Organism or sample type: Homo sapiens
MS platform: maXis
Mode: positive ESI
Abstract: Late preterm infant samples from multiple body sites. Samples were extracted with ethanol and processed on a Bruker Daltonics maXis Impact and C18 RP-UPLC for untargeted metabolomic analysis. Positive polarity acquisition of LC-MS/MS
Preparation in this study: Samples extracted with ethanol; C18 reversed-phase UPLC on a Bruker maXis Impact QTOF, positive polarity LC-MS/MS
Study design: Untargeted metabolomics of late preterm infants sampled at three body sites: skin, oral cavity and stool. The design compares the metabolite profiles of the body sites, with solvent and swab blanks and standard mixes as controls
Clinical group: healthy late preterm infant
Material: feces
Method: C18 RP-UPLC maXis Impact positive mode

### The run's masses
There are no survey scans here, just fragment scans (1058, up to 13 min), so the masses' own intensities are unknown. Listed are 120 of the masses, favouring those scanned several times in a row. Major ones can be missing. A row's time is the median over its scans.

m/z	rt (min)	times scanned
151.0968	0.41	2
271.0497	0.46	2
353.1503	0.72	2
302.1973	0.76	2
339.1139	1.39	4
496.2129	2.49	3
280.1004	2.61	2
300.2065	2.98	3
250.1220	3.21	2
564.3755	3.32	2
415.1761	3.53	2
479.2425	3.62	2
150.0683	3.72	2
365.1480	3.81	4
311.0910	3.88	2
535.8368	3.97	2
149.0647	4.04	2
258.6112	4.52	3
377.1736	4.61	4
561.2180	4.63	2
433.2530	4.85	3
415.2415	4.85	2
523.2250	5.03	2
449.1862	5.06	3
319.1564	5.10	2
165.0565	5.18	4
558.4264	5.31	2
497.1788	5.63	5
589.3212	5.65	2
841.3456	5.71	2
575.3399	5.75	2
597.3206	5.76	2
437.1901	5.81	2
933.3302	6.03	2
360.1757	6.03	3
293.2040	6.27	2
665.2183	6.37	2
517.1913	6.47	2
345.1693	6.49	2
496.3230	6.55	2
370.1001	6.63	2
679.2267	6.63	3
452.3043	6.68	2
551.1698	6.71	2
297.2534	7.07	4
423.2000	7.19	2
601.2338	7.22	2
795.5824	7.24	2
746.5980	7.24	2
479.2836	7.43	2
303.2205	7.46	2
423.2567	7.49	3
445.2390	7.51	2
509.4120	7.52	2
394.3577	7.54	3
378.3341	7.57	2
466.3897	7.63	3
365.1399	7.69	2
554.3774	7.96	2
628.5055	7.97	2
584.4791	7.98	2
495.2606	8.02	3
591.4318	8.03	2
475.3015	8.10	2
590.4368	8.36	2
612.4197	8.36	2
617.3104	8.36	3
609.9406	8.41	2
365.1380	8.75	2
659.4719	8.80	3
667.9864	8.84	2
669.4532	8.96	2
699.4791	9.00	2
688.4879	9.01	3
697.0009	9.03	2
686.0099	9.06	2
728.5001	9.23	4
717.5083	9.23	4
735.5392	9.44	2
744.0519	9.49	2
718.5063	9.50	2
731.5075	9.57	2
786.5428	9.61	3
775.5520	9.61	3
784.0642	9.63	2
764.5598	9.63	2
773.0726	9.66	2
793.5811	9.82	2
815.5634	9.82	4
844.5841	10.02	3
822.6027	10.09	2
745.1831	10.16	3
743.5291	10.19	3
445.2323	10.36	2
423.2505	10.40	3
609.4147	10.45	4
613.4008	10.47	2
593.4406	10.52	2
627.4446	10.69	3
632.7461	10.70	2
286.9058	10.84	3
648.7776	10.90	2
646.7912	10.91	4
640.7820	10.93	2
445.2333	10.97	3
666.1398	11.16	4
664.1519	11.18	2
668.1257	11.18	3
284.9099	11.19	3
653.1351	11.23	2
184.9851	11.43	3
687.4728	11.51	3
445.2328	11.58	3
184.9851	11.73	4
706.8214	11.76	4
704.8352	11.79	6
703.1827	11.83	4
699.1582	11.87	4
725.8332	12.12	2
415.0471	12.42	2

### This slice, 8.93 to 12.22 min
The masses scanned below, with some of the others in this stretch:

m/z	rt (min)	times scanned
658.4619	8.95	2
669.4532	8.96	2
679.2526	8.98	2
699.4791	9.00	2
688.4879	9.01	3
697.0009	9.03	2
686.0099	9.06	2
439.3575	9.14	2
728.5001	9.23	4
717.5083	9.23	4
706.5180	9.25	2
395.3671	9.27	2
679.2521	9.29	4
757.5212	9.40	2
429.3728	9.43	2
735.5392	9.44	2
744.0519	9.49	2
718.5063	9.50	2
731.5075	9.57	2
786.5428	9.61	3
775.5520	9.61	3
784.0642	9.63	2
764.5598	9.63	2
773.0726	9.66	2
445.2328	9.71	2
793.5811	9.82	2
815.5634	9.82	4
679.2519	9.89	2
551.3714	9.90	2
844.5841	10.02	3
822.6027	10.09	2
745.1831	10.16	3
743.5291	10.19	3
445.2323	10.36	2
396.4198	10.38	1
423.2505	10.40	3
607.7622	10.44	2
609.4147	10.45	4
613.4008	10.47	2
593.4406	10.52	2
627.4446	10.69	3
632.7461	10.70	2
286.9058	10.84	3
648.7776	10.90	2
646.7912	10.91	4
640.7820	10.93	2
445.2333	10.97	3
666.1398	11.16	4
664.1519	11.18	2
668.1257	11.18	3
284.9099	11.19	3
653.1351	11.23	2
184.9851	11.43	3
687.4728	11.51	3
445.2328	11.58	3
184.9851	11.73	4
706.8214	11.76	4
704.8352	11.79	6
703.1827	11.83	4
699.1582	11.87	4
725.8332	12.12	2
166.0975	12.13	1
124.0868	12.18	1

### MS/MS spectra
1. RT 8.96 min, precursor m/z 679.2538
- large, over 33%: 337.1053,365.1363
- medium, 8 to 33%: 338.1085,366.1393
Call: Ranked ion formulas (unconfirmed): C40H39O10+, score 0.30. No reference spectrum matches.

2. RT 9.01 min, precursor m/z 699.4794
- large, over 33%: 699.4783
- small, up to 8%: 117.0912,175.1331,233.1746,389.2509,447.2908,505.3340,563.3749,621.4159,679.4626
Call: Ion formula probably C38H69NO8P+. What was isolated is the M+1 isotope of that ion. Estimated probability 0.52.

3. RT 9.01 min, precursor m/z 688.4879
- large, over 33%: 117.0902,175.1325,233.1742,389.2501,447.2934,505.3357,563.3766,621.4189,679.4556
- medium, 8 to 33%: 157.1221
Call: Ranked ion formulas (unconfirmed): C37H71NO8P+, score 0.16. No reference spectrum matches.

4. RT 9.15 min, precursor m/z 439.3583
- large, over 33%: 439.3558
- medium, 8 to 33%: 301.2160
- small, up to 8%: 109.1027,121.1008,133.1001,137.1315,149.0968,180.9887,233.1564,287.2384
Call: Likely formula C30H46O2 ([M+H]+, ion C30H47O2+). Estimated probability 0.80.

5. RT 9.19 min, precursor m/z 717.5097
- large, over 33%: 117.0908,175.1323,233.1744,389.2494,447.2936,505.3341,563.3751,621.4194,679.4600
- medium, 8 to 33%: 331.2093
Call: Ranked ion formulas (unconfirmed): C38H73N2O8S+, score 0.09. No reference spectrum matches.

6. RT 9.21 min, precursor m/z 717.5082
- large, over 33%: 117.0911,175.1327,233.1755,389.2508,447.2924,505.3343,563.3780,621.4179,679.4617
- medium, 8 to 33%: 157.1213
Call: Ranked ion formulas (unconfirmed): C38H73N2O8S+, score 0.08. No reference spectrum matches.

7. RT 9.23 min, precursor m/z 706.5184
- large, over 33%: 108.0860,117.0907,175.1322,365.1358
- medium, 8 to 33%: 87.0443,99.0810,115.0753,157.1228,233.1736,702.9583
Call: Ion formula probably C41H73NO6P+. This ion alone may not settle the call.

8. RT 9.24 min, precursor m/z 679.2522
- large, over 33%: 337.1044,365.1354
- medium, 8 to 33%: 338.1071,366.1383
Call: Ranked ion formulas (unconfirmed): C40H39O10+, score 0.15. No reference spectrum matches.

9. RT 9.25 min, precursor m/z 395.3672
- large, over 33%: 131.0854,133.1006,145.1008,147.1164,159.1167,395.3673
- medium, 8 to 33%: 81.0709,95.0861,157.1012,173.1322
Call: Ion formula probably C29H47+. Estimated probability 0.88. Class: Steroids and steroid derivatives.
Structure candidates, most likely first:
Ikshusterol, CCC(CCC(C)C1CCC2C3C(O)C=C4CC(O)CCC4(C)C3CCC12C)C(C)C as [M+H-2H2O]+ 0.19
Stigmast-4-ene-3,6-diol, CCC(CCC(C)C1CCC2C3CC(O)C4=CC(O)CCC4(C)C3CCC12C)C(C)C as [M+H-2H2O]+ 0.04
CCC(CCC(C)C1CCC2C3C=CC4=CC=CCC4(C)C3CCC12C)C(C)C as [M+H]+ 0.04
something else 0.73

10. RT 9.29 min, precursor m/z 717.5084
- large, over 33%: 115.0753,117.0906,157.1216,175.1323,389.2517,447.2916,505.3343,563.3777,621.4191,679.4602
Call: Ranked ion formulas (unconfirmed): C39H74O9P+, score 0.45; C46H69O6+, score 0.11. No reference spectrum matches.

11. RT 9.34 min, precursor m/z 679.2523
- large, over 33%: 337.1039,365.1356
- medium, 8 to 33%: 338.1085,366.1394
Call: Ranked ion formulas (unconfirmed): C40H39O10+, score 0.12. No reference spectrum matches.

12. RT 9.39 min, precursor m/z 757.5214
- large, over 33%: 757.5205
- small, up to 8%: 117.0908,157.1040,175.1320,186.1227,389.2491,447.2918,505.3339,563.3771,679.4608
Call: Ion formula probably C42H75N2NaO6P+. This ion alone may not settle the call.

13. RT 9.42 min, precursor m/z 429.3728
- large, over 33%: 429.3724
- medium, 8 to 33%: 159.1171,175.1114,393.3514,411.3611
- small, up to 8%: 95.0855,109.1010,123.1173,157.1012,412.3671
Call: Losses from the precursor: H2O to 411.3611, 2 H2O to 393.3514. Tentatively CCC(CCC(C)C1CCC2C3C(=O)C=C4CC(O)CCC4(C)C3CCC12C)C(C)C or a related isomer (C29H48O2, [M+H]+). Estimated probability 0.51.
Structure candidates for C29H48O2 [M+H]+, most likely first:
CCC(CCC(C)C1CCC2C3C(=O)C=C4CC(O)CCC4(C)C3CCC12C)C(C)C 0.24
6alpha-hydroxystigmast-4-en-3-one, CCC(CCC(C)C1CCC2C3CC(O)C4=CC(=O)CCC4(C)C3CCC12C)C(C)C 0.10
CCC(CCC(C)C1CCC2C3C(C=O)=C4CC(O)CCC4(C)C3CCC12C)C(C)C 0.05
something else 0.61

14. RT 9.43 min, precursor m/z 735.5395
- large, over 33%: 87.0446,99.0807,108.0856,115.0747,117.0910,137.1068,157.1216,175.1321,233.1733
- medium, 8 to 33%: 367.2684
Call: Ion formula probably C42H76N2O6P+. This scan alone may not settle the call. Estimated probability 0.83.

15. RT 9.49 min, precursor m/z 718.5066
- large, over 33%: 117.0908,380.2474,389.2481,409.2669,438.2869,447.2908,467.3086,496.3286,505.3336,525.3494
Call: Ranked ion formulas (unconfirmed): C38H73NO9P+, score 0.13. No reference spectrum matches.

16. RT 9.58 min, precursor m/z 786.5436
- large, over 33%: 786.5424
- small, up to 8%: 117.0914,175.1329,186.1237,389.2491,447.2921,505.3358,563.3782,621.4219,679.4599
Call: Probably PC O-36:6, C44H78NO7P, as [M+Na]+. This ion alone may not settle the call. Estimated probability 0.74.

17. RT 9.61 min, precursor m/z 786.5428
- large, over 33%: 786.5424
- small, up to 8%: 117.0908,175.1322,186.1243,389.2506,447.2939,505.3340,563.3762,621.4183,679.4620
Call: Ion formula probably C44H78NNaO7P+. This ion alone may not settle the call.

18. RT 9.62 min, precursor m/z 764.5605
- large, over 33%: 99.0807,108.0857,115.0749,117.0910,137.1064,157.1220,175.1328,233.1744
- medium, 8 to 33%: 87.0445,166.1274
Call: Elutes with scan 16, and together they fit one molecule, C44H78NO7P, as [M+Na]+ there and [M+H]+ here. The ion is then C44H79NO7P+.

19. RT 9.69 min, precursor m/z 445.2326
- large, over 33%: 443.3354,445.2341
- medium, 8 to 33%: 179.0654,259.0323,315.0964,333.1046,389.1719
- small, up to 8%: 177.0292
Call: Losses from the precursor: C4H8 to 389.1719. Ion formula probably C20H39NaO7P+.

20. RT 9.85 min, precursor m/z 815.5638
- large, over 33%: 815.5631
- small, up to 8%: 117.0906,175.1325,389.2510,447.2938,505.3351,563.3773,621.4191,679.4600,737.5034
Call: Ion formula probably C46H81NaO8P+. This ion alone may not settle the call.

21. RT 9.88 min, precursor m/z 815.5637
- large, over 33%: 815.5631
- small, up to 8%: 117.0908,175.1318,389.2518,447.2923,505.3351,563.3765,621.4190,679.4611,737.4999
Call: Ion formula probably C46H81NaO8P+. This ion alone may not settle the call.

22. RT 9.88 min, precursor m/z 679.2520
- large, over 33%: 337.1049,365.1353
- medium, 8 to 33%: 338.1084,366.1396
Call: Ranked ion formulas (unconfirmed): C40H39O10+, score 0.11. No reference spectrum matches.

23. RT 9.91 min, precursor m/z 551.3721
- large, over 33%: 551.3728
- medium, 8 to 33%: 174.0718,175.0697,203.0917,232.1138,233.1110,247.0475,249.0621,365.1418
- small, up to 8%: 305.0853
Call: No confident formula. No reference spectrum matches.

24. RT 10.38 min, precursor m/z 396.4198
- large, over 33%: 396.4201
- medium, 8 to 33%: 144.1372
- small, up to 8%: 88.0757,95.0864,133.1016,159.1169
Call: Likely formula C26H53NO ([M+H]+, ion C26H54NO+). Estimated probability 0.92.
Structure candidates, most likely first:
N-octadecyloctanamide, CCCCCCCCCCCCCCCCCCNC(=O)CCCCCCC as [M+H]+ 0.47
4-butyl-4-octadecylmorpholin-4-ium, CCCCCCCCCCCCCCCCCC[N+]1(CCCC)CCOCC1 as [M]+ 0.04
something else 0.49

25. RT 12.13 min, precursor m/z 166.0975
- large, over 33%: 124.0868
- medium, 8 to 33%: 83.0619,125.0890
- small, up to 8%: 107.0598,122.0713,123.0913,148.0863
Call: Likely formula C8H11N3O ([M+H]+, ion C8H12N3O+). Estimated probability 0.95.
Structure candidates for C8H11N3O [M+H]+, most likely first:
N-(4,6-dimethylpyrimidin-2-yl)acetamide, CC(=O)Nc1nc(C)cc(C)n1 0.05
N-(2,5-dimethylpyrimidin-4-yl)acetamide, CC(=O)Nc1nc(C)ncc1C (in silico) 0.05
something else 0.90

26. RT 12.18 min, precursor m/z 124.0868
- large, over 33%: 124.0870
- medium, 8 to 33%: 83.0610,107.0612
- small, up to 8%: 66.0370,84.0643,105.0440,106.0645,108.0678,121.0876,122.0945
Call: The ion is C6H10N3+. Estimated probability 1.00.

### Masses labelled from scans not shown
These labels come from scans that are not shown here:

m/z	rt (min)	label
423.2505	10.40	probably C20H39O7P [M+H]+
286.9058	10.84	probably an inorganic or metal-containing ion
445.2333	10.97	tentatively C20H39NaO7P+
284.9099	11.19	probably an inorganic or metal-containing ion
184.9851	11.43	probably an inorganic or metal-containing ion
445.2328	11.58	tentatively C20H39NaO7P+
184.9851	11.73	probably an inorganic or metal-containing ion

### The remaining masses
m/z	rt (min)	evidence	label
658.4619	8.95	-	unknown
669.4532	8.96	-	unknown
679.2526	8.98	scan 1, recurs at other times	unknown (perhaps background, or a peak's tail)
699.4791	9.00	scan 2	perhaps an isotope peak of C38H69NO8P+
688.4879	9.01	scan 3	unknown
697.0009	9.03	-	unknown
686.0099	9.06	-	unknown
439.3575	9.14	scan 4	probably C30H46O2 [M+H]+
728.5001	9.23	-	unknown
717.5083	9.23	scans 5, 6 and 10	unknown
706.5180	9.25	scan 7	tentatively C41H73NO6P+
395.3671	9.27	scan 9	tentatively C29H47+
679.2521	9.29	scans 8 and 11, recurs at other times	unknown (perhaps background, or a peak's tail)
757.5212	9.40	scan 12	tentatively C42H75N2NaO6P+
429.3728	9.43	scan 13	tentatively CCC(CCC(C)C1CCC2C3C(=O)C=C4CC(O)CCC4(C)C3CCC12C)C(C)C or an isomer, C29H48O2 [M+H]+
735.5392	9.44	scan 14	tentatively C42H76N2O6P+
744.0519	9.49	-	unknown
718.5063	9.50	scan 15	unknown
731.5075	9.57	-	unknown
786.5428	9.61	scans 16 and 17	likely PC O-36:6, C44H78NO7P [M+Na]+
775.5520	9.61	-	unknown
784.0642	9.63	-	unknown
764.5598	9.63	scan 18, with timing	probably [M+H]+ of the molecule that gives 786.5428 (likely PC O-36:6)
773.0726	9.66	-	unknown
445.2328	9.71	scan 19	tentatively C20H39NaO7P+
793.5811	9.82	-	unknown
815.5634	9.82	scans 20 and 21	tentatively C46H81NaO8P+
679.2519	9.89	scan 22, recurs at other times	unknown (perhaps background, or a peak's tail)
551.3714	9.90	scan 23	unknown
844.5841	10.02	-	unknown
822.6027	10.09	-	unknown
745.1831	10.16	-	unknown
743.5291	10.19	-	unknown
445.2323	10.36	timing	probably [M+Na]+ of the molecule that gives 423.2505 (C20H39O7P)
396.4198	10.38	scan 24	probably C26H53NO [M+H]+
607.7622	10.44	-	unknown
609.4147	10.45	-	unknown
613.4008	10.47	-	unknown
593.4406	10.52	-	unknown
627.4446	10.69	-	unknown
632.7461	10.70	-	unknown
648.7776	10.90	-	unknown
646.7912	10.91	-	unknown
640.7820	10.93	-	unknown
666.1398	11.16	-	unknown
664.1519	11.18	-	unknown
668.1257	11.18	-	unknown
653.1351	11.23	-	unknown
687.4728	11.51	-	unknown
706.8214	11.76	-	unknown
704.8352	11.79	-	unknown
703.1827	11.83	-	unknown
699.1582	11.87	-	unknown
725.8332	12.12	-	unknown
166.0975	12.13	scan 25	probably C8H11N3O [M+H]+
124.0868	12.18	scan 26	C6H10N3+

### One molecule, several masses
- At 9.61 min, 2 masses probably come from one molecule, likely PC O-36:6 (C44H78NO7P): 786.5428 [M+Na]+ and 764.5598 [M+H]+.
- At 10.40 min, 2 masses probably come from one molecule, C20H39O7P: 423.2505 [M+H]+ and 445.2323 [M+Na]+.